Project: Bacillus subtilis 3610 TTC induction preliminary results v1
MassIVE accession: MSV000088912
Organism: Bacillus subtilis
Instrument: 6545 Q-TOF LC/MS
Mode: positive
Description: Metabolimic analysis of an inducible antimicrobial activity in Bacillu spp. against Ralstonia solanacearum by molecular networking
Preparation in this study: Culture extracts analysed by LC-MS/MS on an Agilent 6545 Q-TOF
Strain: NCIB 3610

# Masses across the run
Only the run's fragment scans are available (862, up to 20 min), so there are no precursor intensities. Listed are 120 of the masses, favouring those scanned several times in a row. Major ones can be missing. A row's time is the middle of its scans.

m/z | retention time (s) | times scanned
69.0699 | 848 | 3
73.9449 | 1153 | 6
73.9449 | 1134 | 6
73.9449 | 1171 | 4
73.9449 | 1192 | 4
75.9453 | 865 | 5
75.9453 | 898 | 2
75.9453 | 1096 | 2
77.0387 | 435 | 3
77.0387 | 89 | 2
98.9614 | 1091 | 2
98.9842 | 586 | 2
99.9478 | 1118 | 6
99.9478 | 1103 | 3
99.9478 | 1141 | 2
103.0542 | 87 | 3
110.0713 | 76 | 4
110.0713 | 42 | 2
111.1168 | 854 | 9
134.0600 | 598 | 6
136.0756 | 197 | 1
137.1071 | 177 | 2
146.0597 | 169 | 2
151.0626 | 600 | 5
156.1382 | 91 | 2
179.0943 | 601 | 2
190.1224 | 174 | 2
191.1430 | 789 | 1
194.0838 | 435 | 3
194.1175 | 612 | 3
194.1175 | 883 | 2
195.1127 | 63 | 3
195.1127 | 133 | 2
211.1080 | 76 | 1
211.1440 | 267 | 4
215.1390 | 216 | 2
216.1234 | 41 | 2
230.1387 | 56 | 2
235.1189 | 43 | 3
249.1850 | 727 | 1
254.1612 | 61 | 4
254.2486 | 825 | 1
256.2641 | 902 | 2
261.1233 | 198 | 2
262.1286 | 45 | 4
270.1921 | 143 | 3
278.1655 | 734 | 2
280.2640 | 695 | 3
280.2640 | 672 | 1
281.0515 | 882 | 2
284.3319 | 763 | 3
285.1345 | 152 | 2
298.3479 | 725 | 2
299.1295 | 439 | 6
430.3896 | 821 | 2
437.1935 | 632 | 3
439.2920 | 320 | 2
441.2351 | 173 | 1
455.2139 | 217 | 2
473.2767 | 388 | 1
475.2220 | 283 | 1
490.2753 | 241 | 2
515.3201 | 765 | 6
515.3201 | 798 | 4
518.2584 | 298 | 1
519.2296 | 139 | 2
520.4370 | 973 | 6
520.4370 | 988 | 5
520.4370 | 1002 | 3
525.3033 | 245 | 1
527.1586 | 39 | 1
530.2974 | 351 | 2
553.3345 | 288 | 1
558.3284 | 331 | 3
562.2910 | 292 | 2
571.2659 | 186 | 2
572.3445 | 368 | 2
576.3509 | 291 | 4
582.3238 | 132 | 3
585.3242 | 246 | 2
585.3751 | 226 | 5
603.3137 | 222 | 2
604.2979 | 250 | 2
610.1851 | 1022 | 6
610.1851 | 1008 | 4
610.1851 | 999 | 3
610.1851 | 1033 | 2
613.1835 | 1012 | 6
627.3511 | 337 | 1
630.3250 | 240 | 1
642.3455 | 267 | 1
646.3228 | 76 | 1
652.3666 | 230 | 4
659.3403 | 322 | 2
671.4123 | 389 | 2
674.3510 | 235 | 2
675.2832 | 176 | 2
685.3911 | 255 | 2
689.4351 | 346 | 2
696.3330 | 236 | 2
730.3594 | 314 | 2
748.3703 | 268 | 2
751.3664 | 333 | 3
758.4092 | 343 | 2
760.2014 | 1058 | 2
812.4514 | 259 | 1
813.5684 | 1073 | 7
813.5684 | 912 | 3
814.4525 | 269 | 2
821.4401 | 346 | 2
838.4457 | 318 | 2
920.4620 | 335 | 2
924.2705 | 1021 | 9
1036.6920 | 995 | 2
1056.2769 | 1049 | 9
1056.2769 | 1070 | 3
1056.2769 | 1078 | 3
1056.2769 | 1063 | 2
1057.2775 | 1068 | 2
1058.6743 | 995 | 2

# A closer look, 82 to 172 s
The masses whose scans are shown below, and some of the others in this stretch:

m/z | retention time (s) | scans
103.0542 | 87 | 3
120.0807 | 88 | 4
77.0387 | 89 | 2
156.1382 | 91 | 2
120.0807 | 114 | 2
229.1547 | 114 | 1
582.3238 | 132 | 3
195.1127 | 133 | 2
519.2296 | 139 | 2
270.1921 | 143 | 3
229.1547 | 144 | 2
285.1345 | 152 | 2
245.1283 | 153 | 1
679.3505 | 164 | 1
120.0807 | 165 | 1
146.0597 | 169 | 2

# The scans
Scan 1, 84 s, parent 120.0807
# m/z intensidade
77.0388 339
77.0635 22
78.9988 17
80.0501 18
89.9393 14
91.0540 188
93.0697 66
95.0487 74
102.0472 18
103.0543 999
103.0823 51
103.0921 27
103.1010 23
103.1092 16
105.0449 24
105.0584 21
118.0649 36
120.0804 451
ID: The ion is C8H10N+.
Peaks:
  77.0388 = C6H5+
  91.0540 = C7H7+
  93.0697 = C7H9+
  103.0543 = C8H7+
  120.0804 = C8H10N+ (precursor)

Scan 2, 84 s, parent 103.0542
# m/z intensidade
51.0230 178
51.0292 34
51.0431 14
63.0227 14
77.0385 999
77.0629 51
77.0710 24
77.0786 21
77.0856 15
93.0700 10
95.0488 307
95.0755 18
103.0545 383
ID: The ion is C8H7+.
Peaks:
  51.0230 = C4H3+
  77.0385 = C6H5+
  103.0545 = C8H7+ (precursor)

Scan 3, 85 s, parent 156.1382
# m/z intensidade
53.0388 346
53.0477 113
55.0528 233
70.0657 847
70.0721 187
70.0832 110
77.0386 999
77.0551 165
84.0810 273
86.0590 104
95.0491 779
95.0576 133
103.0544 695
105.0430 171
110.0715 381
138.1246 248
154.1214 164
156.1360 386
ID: Ion C9H18NO+, likely [M+H]+ of C9H17NO; structure open.

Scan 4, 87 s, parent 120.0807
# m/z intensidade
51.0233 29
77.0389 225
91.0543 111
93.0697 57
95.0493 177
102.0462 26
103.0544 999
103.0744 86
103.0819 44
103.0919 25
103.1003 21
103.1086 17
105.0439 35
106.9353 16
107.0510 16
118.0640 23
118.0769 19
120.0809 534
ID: The ion is C8H10N+.
Peaks:
  77.0389 = C6H5+
  91.0543 = C7H7+
  93.0697 = C7H9+
  103.0544 = C8H7+

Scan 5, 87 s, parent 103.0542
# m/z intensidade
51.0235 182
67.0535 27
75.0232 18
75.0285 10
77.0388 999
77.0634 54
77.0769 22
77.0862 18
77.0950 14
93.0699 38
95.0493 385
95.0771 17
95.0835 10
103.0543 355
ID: The ion is C8H7+.
Peaks:
  51.0235 = C4H3+
  77.0388 = C6H5+
  103.0543 = C8H7+ (precursor)

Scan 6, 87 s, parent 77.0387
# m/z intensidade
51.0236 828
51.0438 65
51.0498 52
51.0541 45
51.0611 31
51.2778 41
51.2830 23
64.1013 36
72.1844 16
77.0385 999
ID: Ion formula probably C6H5+.
Peaks:
  51.0236 = C4H3+
  77.0385 = C6H5+ (precursor)

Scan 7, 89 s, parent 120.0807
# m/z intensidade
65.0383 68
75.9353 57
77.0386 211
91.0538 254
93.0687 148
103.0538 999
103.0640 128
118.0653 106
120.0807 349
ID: The ion is C8H10N+.
Peaks:
  65.0383 = C5H5+
  77.0386 = C6H5+
  91.0538 = C7H7+
  103.0538 = C8H7+
  120.0807 = C8H10N+ (precursor)

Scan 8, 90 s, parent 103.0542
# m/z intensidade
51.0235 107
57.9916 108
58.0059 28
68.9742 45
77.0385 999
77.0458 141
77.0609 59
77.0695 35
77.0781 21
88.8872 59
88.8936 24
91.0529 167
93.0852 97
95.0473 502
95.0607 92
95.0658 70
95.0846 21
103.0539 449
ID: The ion is C8H7+. This ion alone may not settle the call.
Peaks:
  51.0235 = C4H3+
  77.0385 = C6H5+
  103.0539 = C8H7+ (precursor)

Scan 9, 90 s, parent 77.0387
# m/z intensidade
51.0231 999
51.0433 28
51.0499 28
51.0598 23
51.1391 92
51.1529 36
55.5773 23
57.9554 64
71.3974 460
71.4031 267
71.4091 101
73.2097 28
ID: Ion formula probably C6H5+.
Peaks:
  51.0231 = C4H3+

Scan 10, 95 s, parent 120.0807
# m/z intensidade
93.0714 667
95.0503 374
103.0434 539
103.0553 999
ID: The ion is C8H10N+. A better scan would help confirm this. Much of the strong signal is not assigned to this ion.

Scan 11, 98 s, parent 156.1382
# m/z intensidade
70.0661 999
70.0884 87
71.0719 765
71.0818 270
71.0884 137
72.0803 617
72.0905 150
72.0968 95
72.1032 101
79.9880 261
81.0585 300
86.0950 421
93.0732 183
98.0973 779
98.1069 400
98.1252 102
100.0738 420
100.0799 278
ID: Ion C9H18NO+, likely [M+H]+ of C9H17NO; structure open.
Peaks:
  70.0661 = C4H8N+
  72.0803 = C4H10N+
  98.0973 = C6H12N+
Structure candidates for C9H17NO [M+H]+, most likely first:
  2-(1-pyrrolidinyl)-3-pentanone, CCC(=O)C(C)N1CCCC1 (0.19)
  1-[(2S)-1-methylpiperidin-2-yl]propan-2-one, CC(=O)CC1CCCCN1C (0.09)
  none of these (0.72)

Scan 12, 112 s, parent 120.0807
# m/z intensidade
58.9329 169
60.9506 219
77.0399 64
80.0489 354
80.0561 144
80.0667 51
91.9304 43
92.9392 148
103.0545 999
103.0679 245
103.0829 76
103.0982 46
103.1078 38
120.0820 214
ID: The ion is C8H10N+.
Peaks:
  80.0489 = C5H6N+
  103.0545 = C8H7+
  120.0820 = C8H10N+ (precursor)

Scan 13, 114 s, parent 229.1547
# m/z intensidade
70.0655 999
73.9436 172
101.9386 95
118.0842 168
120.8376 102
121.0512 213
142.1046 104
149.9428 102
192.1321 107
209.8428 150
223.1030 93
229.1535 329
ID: Ion C11H21N2O3+, likely [M+H]+ of C11H20N2O3; structure open. A better scan would help confirm this.
Peaks:
  70.0655 = C4H8N+
  121.0512 = C7H7NO+•
  229.1535 = C11H21N2O3+ (precursor)
Structure candidates for C11H20N2O3 [M+H]+, most likely first:
  Pro-ile, CCC(C)C(NC(=O)C1CCCN1)C(=O)O (0.12)
  none of these (0.88)

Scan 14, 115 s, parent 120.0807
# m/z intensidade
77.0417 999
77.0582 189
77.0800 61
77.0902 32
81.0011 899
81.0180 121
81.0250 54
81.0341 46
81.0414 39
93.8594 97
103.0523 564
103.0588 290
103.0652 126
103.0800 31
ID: The ion is C8H10N+. Much of the strong signal is not assigned to this ion.

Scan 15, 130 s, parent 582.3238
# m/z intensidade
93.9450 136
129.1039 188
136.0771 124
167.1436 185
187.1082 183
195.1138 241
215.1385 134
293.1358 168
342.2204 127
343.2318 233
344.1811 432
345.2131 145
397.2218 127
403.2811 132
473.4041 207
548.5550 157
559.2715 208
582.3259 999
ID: Unknown.

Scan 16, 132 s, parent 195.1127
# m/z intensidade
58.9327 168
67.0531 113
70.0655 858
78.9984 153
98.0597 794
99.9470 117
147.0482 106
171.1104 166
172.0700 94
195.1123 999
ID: The ion is C10H15N2O2+.
Peaks:
  70.0655 = C4H8N+
  98.0597 = C5H8NO+
  195.1123 = C10H15N2O2+ (precursor)

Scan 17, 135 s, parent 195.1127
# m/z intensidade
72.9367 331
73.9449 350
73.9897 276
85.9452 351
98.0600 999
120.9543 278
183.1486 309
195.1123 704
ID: Ion formula probably C10H15N2O2+. Much of the strong signal is not assigned to this ion.

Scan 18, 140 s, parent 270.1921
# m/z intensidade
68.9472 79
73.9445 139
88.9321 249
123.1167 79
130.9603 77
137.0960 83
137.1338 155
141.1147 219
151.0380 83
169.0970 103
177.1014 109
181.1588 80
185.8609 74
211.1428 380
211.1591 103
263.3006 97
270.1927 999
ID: Ion formula probably C12H24N5O2+. A better scan would help confirm this.

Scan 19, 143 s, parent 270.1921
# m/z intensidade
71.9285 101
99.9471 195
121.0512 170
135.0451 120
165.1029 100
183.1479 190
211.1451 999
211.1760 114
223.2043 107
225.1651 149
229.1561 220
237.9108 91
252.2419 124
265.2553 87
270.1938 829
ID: Ion formula probably C12H24N5O2+. A better scan would help confirm this.
Peaks:
  121.0512 = C5H5N4+
  165.1029 = C9H13N2O+
  211.1451 = C11H19N2O2+
  270.1938 = C12H24N5O2+ (precursor)
Structure candidates for C12H23N5O2 [M+H]+, most likely first:
  cyclo(L-Leu-Arg), CC(C)CC1NC(=O)C(CCCNC(=N)N)NC1=O (0.25)
  none of these (0.75)

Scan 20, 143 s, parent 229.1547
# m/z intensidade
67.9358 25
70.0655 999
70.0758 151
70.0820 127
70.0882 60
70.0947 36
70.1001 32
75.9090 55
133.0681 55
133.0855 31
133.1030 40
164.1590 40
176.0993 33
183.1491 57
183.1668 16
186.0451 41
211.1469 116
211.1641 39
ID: Ion C11H21N2O3+, likely [M+H]+ of C11H20N2O3; structure open. Class: Carboxylic acids and derivatives.
Peaks:
  70.0655 = C4H8N+
  183.1491 = C10H19N2O+
Structure candidates for C11H20N2O3 [M+H]+, most likely first:
  Pro-ile, CCC(C)C(NC(=O)C1CCCN1)C(=O)O (0.31)
  none of these (0.69)

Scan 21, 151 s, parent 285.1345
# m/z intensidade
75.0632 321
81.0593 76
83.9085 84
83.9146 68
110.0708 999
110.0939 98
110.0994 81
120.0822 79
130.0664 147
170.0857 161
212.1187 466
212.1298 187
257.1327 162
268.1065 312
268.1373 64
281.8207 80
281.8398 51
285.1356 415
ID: Ion formula probably C15H17N4O2+.
Peaks:
  110.0708 = C5H8N3+
  212.1187 = C13H14N3+
  212.1298 = C14H16N2+•
  268.1065 = C15H14N3O2+
  285.1356 = C15H17N4O2+ (precursor)

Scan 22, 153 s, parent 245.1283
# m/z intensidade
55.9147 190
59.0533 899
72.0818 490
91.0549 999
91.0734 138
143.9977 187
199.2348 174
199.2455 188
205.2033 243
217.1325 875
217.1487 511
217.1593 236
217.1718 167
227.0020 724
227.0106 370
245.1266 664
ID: Ion C14H17N2O2+, likely [M+H]+ of C14H16N2O2; structure open. Much of the strong signal is not assigned to this ion.

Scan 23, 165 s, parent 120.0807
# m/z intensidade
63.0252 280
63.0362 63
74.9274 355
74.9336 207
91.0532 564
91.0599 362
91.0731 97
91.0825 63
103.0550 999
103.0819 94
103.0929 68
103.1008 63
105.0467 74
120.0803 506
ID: The ion is C8H10N+.
Peaks:
  91.0532 = C7H7+
  103.0550 = C8H7+
  120.0803 = C8H10N+ (precursor)

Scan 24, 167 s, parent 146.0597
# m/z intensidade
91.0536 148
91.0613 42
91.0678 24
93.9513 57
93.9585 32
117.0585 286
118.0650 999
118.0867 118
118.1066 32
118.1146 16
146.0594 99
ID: The ion is C9H8NO+. A better scan would help confirm this.
Peaks:
  91.0536 = C7H7+
  118.0650 = C8H8N+
  146.0594 = C9H8NO+ (precursor)

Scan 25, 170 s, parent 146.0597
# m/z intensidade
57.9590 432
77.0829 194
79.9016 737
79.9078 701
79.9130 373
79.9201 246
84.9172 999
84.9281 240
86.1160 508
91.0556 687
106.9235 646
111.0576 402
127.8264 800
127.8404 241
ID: Ion formula probably C9H8NO+. Much of the strong signal is not assigned to this ion.

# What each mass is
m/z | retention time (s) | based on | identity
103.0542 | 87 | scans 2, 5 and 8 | C8H7+
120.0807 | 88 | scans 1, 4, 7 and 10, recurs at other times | C8H10N+ (perhaps background, or a peak's tail)
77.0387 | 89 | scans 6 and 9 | tentatively C6H5+
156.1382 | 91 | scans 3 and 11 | probably C9H17NO [M+H]+
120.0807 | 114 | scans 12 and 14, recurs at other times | C8H10N+ (perhaps background, or a peak's tail)
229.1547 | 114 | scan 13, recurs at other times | probably C11H20N2O3 [M+H]+ (perhaps background, or a peak's tail)
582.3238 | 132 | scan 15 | unlabelled
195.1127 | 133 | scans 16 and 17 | C10H15N2O2+
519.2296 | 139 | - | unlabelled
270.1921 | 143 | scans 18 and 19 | tentatively C12H24N5O2+
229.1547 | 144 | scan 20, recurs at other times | probably C11H20N2O3 [M+H]+ (perhaps background, or a peak's tail)
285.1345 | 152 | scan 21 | tentatively C15H17N4O2+
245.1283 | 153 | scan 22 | probably C14H16N2O2 [M+H]+ (the spectrum may be mixed)
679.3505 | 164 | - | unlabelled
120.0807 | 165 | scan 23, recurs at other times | C8H10N+ (perhaps background, or a peak's tail)
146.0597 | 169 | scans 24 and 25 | probably C9H8NO+